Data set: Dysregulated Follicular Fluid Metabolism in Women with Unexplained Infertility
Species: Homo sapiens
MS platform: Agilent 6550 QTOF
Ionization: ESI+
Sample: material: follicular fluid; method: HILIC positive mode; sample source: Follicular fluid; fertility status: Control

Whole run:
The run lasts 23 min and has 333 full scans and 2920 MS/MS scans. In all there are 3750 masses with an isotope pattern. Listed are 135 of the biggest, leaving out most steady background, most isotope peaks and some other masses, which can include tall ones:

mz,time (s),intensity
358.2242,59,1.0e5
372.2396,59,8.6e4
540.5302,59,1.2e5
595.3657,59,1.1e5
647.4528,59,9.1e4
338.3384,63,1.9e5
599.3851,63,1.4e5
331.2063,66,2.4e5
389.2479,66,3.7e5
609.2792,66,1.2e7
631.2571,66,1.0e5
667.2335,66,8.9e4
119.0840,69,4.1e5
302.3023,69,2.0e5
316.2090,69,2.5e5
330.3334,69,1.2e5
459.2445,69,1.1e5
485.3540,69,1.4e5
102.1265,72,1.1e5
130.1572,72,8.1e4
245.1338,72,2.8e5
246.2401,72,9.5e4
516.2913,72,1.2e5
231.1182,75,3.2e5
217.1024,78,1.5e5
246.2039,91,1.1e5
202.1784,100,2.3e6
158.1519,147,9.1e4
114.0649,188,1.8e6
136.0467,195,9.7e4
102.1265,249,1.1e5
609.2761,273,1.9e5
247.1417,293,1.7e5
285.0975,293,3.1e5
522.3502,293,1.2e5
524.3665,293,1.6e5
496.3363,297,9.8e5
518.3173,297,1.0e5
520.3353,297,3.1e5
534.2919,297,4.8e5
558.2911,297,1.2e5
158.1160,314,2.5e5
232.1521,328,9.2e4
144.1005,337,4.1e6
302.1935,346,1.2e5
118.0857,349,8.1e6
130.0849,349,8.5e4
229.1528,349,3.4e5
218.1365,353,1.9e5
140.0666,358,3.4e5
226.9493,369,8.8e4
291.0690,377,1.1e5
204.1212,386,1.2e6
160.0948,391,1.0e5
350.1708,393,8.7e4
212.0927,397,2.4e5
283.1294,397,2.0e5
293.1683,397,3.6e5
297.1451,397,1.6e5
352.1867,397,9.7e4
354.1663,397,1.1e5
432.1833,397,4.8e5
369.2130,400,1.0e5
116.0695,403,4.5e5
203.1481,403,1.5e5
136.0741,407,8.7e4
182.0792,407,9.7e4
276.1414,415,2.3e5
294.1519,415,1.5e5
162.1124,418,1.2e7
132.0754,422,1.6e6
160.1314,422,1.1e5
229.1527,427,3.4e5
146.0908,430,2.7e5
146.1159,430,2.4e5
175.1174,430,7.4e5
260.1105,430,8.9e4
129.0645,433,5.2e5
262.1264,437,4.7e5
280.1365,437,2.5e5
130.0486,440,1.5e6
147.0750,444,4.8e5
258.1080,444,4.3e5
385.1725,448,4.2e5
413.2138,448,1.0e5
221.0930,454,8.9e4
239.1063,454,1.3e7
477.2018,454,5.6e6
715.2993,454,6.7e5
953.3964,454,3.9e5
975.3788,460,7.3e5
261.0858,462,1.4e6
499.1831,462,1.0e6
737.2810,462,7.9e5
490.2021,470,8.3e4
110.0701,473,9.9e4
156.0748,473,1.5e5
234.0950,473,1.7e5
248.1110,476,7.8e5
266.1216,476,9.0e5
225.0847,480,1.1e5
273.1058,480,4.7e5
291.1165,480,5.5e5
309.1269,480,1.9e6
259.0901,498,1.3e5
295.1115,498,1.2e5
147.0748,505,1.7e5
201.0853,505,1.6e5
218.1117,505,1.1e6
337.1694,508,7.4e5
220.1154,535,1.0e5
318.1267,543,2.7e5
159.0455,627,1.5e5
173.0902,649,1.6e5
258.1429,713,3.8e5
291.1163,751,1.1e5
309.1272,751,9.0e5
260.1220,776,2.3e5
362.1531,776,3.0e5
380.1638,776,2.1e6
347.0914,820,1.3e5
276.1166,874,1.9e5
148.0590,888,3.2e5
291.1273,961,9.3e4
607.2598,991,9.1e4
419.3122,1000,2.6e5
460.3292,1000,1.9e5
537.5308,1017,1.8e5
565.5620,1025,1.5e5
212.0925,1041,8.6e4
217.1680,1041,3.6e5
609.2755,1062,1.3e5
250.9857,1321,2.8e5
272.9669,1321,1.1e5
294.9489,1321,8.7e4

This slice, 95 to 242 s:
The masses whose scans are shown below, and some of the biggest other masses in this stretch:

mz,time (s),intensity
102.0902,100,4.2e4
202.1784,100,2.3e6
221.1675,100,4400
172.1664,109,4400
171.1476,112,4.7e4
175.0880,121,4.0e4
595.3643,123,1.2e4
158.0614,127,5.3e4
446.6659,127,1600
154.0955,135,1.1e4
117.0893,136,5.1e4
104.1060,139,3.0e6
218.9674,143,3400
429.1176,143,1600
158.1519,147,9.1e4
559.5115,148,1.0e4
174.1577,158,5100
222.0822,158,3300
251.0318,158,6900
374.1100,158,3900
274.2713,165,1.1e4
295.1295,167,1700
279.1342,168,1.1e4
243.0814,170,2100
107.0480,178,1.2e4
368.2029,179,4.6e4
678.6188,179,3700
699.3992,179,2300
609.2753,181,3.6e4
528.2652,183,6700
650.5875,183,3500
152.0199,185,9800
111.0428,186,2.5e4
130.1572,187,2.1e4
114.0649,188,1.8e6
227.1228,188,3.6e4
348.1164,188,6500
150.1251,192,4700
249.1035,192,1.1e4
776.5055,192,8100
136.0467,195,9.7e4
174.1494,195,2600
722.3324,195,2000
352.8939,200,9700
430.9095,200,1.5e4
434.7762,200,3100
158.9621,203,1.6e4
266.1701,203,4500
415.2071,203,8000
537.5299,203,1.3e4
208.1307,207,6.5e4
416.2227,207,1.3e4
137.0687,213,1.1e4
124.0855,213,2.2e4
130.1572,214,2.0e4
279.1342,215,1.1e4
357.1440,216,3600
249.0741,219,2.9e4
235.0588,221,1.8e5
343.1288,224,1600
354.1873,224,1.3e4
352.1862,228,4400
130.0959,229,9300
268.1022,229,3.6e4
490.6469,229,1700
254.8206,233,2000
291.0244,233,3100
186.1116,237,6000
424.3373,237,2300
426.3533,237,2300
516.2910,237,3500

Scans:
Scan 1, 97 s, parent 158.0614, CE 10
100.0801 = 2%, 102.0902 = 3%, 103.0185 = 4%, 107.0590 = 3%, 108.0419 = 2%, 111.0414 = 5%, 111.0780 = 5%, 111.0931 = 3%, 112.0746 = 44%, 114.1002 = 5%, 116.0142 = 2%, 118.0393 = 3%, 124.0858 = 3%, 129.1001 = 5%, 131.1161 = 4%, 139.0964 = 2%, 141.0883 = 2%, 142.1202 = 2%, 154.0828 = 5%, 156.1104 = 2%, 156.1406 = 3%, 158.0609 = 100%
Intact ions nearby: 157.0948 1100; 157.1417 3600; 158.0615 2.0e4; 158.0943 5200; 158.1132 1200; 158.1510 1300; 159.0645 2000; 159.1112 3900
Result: No confident match or formula.

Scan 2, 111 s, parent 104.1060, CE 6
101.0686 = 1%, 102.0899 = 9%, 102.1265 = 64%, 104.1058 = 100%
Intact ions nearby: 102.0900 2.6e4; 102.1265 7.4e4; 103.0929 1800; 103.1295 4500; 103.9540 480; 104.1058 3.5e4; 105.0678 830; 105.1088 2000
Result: Tentative composition C5H14NO+. May be an in-source fragment.

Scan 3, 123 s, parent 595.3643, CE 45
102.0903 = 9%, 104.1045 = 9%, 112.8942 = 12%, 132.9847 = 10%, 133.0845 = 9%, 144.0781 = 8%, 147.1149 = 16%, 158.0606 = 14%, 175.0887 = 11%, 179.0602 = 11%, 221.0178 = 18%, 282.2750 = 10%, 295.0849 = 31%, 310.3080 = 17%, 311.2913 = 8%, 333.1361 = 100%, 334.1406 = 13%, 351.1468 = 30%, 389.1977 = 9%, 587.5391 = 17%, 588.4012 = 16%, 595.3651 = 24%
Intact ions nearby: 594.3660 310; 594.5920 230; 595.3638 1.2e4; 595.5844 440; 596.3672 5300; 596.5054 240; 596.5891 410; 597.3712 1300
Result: By mass alone: 147.1149 C11H15+.

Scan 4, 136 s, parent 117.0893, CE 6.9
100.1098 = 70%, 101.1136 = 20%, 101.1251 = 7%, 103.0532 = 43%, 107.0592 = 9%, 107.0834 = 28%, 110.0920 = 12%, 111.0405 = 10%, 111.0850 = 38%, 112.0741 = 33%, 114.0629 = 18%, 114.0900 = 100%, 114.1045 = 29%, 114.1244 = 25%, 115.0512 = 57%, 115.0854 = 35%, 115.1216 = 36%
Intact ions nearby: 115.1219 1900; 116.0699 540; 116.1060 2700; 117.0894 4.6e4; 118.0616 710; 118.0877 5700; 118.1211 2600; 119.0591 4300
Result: No confident match or formula.

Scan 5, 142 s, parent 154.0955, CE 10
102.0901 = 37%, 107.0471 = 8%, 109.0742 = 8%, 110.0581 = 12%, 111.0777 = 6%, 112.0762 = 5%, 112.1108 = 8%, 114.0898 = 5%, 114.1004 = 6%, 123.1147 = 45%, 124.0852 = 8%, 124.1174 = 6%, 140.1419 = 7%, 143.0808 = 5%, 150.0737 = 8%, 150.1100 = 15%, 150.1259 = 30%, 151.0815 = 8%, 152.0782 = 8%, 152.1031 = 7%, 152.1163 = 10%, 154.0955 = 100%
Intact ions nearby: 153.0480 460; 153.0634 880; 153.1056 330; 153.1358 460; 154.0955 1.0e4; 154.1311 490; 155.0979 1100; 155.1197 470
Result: Losses from the precursor: CH2O to 124.0852, CH3NO to 109.0742. By mass alone: 124.0852 C6H10N3+, 109.0742 C6H9N2+.

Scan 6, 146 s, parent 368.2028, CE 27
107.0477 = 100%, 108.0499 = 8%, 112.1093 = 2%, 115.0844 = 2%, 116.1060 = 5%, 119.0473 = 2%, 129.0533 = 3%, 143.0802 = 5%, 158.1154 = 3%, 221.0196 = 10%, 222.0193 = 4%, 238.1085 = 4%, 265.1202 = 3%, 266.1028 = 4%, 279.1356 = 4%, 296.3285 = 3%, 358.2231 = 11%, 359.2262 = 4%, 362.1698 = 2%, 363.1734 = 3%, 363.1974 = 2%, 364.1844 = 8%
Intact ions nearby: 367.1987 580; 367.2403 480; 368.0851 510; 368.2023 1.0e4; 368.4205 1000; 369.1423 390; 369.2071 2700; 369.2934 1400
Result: Tentative formulas, best first: C19H30NO6+ 0.13. By mass alone: 143.0802 C6H11N2O2+.

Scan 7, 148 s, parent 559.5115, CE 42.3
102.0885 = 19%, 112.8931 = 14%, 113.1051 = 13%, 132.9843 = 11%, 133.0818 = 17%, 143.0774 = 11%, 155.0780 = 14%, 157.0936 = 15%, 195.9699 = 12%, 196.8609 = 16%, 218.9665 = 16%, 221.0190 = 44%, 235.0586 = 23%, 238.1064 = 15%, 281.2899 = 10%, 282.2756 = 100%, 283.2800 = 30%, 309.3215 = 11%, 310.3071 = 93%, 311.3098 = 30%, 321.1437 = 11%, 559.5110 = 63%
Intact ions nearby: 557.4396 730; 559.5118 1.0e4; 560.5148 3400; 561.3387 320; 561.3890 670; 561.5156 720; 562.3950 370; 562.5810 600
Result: Tentative composition C34H68N2NaO2+. Another ion of the same compound would help confirm this.

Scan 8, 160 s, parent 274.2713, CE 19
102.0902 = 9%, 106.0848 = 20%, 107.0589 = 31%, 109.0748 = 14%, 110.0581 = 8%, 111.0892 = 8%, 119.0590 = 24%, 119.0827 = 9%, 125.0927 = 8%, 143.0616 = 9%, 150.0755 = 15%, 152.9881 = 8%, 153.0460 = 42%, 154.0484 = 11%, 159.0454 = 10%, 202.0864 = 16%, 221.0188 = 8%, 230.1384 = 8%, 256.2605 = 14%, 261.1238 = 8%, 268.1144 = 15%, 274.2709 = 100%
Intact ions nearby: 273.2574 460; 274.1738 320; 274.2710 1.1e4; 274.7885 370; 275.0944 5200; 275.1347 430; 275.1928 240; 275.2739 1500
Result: Tentative composition C16H36NO2+. A better scan would help confirm this. Much of the strong signal is not assigned to this ion.

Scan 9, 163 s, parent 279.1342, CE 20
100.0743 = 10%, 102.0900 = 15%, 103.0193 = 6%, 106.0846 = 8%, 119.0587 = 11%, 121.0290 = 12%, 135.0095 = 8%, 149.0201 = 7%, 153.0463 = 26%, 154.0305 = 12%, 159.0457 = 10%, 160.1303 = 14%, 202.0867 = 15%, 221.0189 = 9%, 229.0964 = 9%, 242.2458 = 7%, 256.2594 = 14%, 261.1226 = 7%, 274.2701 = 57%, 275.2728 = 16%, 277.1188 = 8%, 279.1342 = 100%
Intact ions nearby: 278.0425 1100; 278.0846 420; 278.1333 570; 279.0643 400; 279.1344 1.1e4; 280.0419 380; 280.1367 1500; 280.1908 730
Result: Losses from the precursor: H2O to 261.1226. By mass alone: 119.0587 C7H7N2+, 106.0846 C4H12NO2+.

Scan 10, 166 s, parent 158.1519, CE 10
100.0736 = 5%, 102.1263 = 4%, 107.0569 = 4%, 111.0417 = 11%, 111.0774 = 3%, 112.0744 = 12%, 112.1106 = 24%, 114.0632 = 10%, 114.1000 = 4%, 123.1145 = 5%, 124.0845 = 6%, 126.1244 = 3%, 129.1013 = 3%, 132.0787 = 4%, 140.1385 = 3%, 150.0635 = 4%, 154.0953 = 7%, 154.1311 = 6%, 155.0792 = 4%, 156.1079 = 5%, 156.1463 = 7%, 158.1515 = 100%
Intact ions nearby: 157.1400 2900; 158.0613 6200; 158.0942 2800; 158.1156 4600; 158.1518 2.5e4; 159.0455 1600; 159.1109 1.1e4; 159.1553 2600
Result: Losses from the precursor: H2O + NH3 to 123.1145, C2H6O to 112.1106. By mass alone: 112.1106 C7H14N+, 102.1263 C6H16N+.

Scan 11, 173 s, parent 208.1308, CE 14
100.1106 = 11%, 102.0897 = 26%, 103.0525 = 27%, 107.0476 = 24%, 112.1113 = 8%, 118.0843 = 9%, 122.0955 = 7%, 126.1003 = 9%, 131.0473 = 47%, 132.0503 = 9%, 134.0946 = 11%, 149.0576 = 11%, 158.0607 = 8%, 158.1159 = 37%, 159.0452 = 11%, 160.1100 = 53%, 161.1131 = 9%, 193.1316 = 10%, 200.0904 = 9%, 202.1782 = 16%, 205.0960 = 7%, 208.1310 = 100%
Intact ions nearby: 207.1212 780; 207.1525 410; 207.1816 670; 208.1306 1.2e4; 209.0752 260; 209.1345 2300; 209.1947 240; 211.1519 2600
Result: Tentative composition C12H18NO2+. The call may need more than this one scan. Confidence 0.78.
Annotated peaks:
  m/z 100.1106 C6H14N+
  m/z 102.0897 C5H12NO+
  m/z 103.0525 C8H7+
  m/z 107.0476 C7H7O+
  m/z 112.1113 C7H14N+
  m/z 122.0955 C8H12N+
  m/z 131.0473 C9H7O+
  m/z 134.0946 C9H12N+
  m/z 149.0576 C9H9O2+
  m/z 158.1159 C8H16NO2+
  m/z 160.1100 C11H14N+

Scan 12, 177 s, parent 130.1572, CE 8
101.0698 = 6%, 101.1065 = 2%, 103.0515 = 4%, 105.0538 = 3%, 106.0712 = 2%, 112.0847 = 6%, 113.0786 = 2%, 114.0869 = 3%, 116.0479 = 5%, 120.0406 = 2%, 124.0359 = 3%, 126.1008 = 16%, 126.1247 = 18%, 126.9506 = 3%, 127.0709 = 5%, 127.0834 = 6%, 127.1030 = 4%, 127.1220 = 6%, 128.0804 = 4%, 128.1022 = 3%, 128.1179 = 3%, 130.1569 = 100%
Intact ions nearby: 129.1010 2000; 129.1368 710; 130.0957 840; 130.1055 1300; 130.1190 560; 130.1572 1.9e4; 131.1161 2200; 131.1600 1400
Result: No confident match or formula.

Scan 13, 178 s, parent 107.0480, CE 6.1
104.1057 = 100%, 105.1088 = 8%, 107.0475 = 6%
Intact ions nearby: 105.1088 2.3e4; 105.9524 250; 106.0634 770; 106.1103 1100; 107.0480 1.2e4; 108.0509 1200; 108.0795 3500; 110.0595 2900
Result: Tentative composition C7H7O+. May be an in-source fragment. Much of the strong signal is not assigned to this ion.

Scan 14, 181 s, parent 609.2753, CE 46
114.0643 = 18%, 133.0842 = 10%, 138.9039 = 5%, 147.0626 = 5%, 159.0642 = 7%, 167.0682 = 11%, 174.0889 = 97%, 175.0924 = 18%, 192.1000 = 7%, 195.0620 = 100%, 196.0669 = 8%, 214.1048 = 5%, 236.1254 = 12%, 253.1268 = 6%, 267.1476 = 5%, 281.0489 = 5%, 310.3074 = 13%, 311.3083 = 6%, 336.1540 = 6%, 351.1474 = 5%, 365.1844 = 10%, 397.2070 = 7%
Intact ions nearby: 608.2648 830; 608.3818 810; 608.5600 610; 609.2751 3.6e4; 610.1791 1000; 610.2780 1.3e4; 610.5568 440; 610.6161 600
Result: Composition C33H41N2O9+; not identified further.

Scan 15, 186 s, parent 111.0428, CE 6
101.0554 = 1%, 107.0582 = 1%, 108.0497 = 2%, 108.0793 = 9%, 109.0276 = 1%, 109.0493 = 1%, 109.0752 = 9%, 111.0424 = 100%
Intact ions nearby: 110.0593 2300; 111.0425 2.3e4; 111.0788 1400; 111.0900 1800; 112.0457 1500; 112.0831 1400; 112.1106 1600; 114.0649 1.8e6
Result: Tentative composition C6H7O2+. May be an in-source fragment.

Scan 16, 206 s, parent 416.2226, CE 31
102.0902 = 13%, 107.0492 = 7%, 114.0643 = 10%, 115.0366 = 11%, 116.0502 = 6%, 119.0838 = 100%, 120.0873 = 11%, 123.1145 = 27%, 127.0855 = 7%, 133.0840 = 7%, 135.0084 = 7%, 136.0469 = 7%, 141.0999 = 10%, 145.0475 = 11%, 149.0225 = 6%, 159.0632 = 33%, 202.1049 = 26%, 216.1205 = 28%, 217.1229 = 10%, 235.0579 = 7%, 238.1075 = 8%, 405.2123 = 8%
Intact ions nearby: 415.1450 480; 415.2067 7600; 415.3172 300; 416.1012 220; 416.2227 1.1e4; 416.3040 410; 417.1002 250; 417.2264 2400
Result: By mass alone: 119.0838 C9H11+, 114.0643 C4H8N3O+.

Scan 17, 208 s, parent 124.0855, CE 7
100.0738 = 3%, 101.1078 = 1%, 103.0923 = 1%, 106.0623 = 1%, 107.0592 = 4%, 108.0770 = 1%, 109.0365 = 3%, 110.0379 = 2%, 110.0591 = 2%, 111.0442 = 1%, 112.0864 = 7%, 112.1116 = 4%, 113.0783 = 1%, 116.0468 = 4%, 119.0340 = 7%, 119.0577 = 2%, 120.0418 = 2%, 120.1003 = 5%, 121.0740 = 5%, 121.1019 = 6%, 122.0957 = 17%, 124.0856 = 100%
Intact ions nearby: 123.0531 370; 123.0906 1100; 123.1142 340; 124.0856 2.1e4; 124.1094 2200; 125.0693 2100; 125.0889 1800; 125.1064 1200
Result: Losses from the precursor: NH3 to 107.0592. By mass alone: 107.0592 C6H7N2+.

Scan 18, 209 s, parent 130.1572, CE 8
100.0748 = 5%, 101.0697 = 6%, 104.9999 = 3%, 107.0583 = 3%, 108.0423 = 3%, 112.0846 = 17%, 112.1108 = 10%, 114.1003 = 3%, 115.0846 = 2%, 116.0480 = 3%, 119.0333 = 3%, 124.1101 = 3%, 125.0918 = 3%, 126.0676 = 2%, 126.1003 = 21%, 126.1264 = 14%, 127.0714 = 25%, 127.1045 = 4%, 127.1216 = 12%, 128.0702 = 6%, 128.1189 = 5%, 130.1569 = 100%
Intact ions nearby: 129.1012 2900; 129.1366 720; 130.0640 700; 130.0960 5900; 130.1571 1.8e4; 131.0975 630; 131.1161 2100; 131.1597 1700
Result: Unassigned.

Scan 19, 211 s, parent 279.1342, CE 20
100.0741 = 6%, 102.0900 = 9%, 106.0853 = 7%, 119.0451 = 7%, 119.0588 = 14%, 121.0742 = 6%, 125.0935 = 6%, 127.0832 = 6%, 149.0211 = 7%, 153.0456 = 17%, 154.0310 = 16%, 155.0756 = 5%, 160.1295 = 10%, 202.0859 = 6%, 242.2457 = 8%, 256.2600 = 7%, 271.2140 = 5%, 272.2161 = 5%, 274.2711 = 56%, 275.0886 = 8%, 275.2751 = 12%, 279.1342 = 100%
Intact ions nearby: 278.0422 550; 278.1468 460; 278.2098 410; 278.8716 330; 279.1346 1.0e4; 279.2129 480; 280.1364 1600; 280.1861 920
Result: By mass alone: 121.0742 C7H9N2+, 119.0588 C7H7N2+, 106.0853 C4H12NO2+.

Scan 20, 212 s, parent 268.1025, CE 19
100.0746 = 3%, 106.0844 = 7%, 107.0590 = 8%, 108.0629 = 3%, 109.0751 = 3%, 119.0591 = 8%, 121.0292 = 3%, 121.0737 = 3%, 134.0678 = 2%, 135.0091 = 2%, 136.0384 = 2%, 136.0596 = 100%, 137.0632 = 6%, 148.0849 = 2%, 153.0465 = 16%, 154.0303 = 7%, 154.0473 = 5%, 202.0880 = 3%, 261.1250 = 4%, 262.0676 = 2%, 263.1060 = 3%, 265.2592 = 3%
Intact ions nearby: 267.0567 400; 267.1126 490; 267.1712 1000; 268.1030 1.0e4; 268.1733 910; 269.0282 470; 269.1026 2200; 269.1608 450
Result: C10H14N5O4+; most likely C10H13N5O4 as [M+H]+. No structure assigned. Confidence 0.87. Class: Purine nucleosides.
Candidates for C10H13N5O4 [M+H]+, with the chance of each:
  Adenosine, Nc1ncnc2c1ncn2C1OC(CO)C(O)C1O (25%)
  2-(hydroxymethyl)-5-(2-imino-1H-purin-9-yl)oxolane-3,4-diol, N=c1nc2c(c[nH]1)ncn2C1OC(CO)C(O)C1O (4%)
  2-(6-aminopurin-9-yl)oxane-3,4,5-triol, Nc1ncnc2c1ncn2C1OCC(O)C(O)C1O (3%)
  none of these (68%)
Annotated peaks:
  m/z 107.0590 C6H7N2+
  m/z 119.0591 C7H7N2+
  m/z 136.0596 C4H10NO4+

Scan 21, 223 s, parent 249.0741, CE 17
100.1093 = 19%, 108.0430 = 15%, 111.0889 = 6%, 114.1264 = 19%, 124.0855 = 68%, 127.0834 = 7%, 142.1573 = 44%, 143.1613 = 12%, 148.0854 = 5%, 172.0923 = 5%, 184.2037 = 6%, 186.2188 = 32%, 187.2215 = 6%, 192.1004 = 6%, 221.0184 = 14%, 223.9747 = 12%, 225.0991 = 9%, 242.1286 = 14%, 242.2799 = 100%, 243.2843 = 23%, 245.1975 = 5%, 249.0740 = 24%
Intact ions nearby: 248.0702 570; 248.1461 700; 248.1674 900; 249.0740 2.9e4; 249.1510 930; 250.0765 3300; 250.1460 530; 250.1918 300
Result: By mass alone: 124.0855 C6H10N3+.

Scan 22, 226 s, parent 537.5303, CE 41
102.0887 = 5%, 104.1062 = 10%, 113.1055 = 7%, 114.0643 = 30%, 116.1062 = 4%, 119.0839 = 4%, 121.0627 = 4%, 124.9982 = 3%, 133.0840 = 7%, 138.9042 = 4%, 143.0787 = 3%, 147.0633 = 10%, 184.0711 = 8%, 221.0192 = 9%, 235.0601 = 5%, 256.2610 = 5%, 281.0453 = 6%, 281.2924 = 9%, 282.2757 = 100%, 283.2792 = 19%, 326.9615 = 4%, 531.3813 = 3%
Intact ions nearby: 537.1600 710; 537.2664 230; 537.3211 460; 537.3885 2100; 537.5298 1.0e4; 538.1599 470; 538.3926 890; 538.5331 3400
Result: C34H69N2O2+; most likely C34H68N2O2 as [M+H]+. No structure assigned. A better scan would help confirm this. Confidence 0.87.
Candidates for C34H68N2O2 [M+H]+, with the chance of each:
  N-[2-(hexadecanoylamino)ethyl]hexadecanamide, CCCCCCCCCCCCCCCC(=O)NCCNC(=O)CCCCCCCCCCCCCCC (25%)
  none of these (75%)
Annotated peaks:
  m/z 104.1062 C5H14NO+
  m/z 113.1055 C6H13N2+
  m/z 116.1062 C6H14NO+
  m/z 256.2610 C16H34NO+
  m/z 281.2924 C18H37N2+
  m/z 282.2757 C18H36NO+

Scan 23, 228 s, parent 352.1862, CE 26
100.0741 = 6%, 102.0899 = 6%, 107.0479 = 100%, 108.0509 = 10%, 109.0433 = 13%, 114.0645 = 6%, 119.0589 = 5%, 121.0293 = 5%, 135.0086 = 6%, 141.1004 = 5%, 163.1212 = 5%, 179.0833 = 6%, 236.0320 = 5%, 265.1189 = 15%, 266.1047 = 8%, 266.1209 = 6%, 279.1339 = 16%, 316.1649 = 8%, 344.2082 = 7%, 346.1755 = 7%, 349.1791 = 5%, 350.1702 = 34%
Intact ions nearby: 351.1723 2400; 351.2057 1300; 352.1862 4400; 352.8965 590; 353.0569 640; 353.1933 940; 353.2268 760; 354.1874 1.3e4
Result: By mass alone: 119.0589 C7H7N2+, 114.0645 C4H8N3O+.

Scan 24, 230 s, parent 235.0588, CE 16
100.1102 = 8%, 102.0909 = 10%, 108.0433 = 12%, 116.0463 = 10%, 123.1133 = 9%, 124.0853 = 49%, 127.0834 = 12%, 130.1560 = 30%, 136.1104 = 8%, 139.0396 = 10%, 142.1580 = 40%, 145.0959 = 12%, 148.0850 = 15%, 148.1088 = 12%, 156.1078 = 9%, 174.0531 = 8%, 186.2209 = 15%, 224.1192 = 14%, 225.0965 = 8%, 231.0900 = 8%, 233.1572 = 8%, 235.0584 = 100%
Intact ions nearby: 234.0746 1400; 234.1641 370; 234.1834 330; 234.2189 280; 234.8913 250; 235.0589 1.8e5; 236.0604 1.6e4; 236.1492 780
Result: By mass alone: 124.0853 C6H10N3+, 102.0909 C5H12NO+.

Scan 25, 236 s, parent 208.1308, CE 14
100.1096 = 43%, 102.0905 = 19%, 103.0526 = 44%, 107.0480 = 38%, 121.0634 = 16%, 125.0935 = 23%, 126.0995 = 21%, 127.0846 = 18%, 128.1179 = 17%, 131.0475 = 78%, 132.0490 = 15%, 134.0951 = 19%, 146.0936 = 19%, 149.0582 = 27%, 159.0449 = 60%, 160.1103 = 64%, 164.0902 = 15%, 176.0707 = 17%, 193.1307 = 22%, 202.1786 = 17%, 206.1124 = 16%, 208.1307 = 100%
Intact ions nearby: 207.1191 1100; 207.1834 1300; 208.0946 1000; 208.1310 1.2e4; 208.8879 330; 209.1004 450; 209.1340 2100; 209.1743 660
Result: Tentative composition C12H18NO2+. The call may need more than this one scan.

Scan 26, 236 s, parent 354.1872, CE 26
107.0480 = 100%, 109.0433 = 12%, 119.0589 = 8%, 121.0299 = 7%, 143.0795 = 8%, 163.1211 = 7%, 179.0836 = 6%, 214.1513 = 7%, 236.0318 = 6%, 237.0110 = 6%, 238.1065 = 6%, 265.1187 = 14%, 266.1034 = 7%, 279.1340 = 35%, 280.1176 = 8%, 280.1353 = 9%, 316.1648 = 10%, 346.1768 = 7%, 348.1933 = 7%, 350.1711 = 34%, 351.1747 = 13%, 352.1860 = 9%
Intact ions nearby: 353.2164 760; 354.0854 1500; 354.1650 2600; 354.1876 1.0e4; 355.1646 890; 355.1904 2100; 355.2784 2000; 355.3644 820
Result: By mass alone: 163.1211 C10H15N2+, 143.0795 C6H11N2O2+, 119.0589 C7H7N2+.

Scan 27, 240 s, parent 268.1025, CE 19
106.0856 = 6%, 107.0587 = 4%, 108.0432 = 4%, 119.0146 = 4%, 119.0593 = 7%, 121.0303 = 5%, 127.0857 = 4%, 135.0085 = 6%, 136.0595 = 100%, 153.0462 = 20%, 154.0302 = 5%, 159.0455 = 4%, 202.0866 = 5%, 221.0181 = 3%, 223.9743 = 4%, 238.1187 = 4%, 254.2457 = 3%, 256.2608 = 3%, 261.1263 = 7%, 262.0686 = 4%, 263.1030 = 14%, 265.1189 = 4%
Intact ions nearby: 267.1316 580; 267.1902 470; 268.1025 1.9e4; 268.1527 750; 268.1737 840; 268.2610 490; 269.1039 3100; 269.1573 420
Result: Tentative composition C10H14N5O4+. Confidence 0.60.
Annotated peaks:
  m/z 107.0587 C6H7N2+
  m/z 119.0593 C7H7N2+
  m/z 136.0595 C4H10NO4+

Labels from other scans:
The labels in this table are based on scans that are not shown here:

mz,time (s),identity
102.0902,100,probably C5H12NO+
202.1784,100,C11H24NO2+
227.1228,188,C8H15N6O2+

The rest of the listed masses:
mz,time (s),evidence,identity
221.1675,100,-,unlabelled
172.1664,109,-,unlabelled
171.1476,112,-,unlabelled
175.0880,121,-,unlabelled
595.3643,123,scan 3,unlabelled
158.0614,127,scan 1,unlabelled
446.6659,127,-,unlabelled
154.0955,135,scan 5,unlabelled
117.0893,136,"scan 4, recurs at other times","unlabelled (perhaps background, or a peak's tail)"
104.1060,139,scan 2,tentatively C5H14NO+
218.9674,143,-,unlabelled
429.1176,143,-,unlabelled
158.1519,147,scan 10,unlabelled
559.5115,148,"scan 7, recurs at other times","tentatively C34H68N2NaO2+ (perhaps background, or a peak's tail)"
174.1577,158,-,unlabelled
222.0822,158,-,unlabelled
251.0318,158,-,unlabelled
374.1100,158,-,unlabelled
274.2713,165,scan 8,tentatively C16H36NO2+ (the spectrum may be mixed)
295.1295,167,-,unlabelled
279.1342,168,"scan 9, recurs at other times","unlabelled (perhaps background, or a peak's tail)"
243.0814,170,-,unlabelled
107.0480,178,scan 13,tentatively C7H7O+ (the spectrum may be mixed)
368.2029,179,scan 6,unlabelled
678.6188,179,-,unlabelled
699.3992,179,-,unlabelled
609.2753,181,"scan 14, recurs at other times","probably C33H41N2O9+ (perhaps background, or a peak's tail)"
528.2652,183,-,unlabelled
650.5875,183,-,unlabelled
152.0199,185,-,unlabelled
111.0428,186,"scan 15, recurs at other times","tentatively C6H7O2+ (perhaps background, or a peak's tail)"
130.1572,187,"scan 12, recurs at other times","unlabelled (perhaps background, or a peak's tail)"
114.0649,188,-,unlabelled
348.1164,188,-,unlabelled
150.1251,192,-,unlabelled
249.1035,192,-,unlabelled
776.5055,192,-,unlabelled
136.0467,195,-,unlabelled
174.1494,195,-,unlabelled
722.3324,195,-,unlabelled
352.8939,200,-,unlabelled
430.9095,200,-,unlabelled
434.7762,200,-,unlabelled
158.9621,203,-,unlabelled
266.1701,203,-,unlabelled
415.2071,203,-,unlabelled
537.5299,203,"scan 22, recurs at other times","probably C34H68N2O2 [M+H]+ (perhaps background, or a peak's tail)"
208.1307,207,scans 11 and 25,tentatively C12H18NO2+
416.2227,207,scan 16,unlabelled
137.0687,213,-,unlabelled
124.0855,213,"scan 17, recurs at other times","unlabelled (perhaps background, or a peak's tail)"
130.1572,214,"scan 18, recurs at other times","unlabelled (perhaps background, or a peak's tail)"
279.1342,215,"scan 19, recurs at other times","unlabelled (perhaps background, or a peak's tail)"
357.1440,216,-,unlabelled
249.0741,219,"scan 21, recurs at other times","unlabelled (perhaps background, or a peak's tail)"
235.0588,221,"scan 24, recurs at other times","unlabelled (perhaps background, or a peak's tail)"
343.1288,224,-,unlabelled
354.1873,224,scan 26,unlabelled
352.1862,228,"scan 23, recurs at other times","unlabelled (perhaps background, or a peak's tail)"
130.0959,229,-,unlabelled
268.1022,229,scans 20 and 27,probably C10H13N5O4 [M+H]+
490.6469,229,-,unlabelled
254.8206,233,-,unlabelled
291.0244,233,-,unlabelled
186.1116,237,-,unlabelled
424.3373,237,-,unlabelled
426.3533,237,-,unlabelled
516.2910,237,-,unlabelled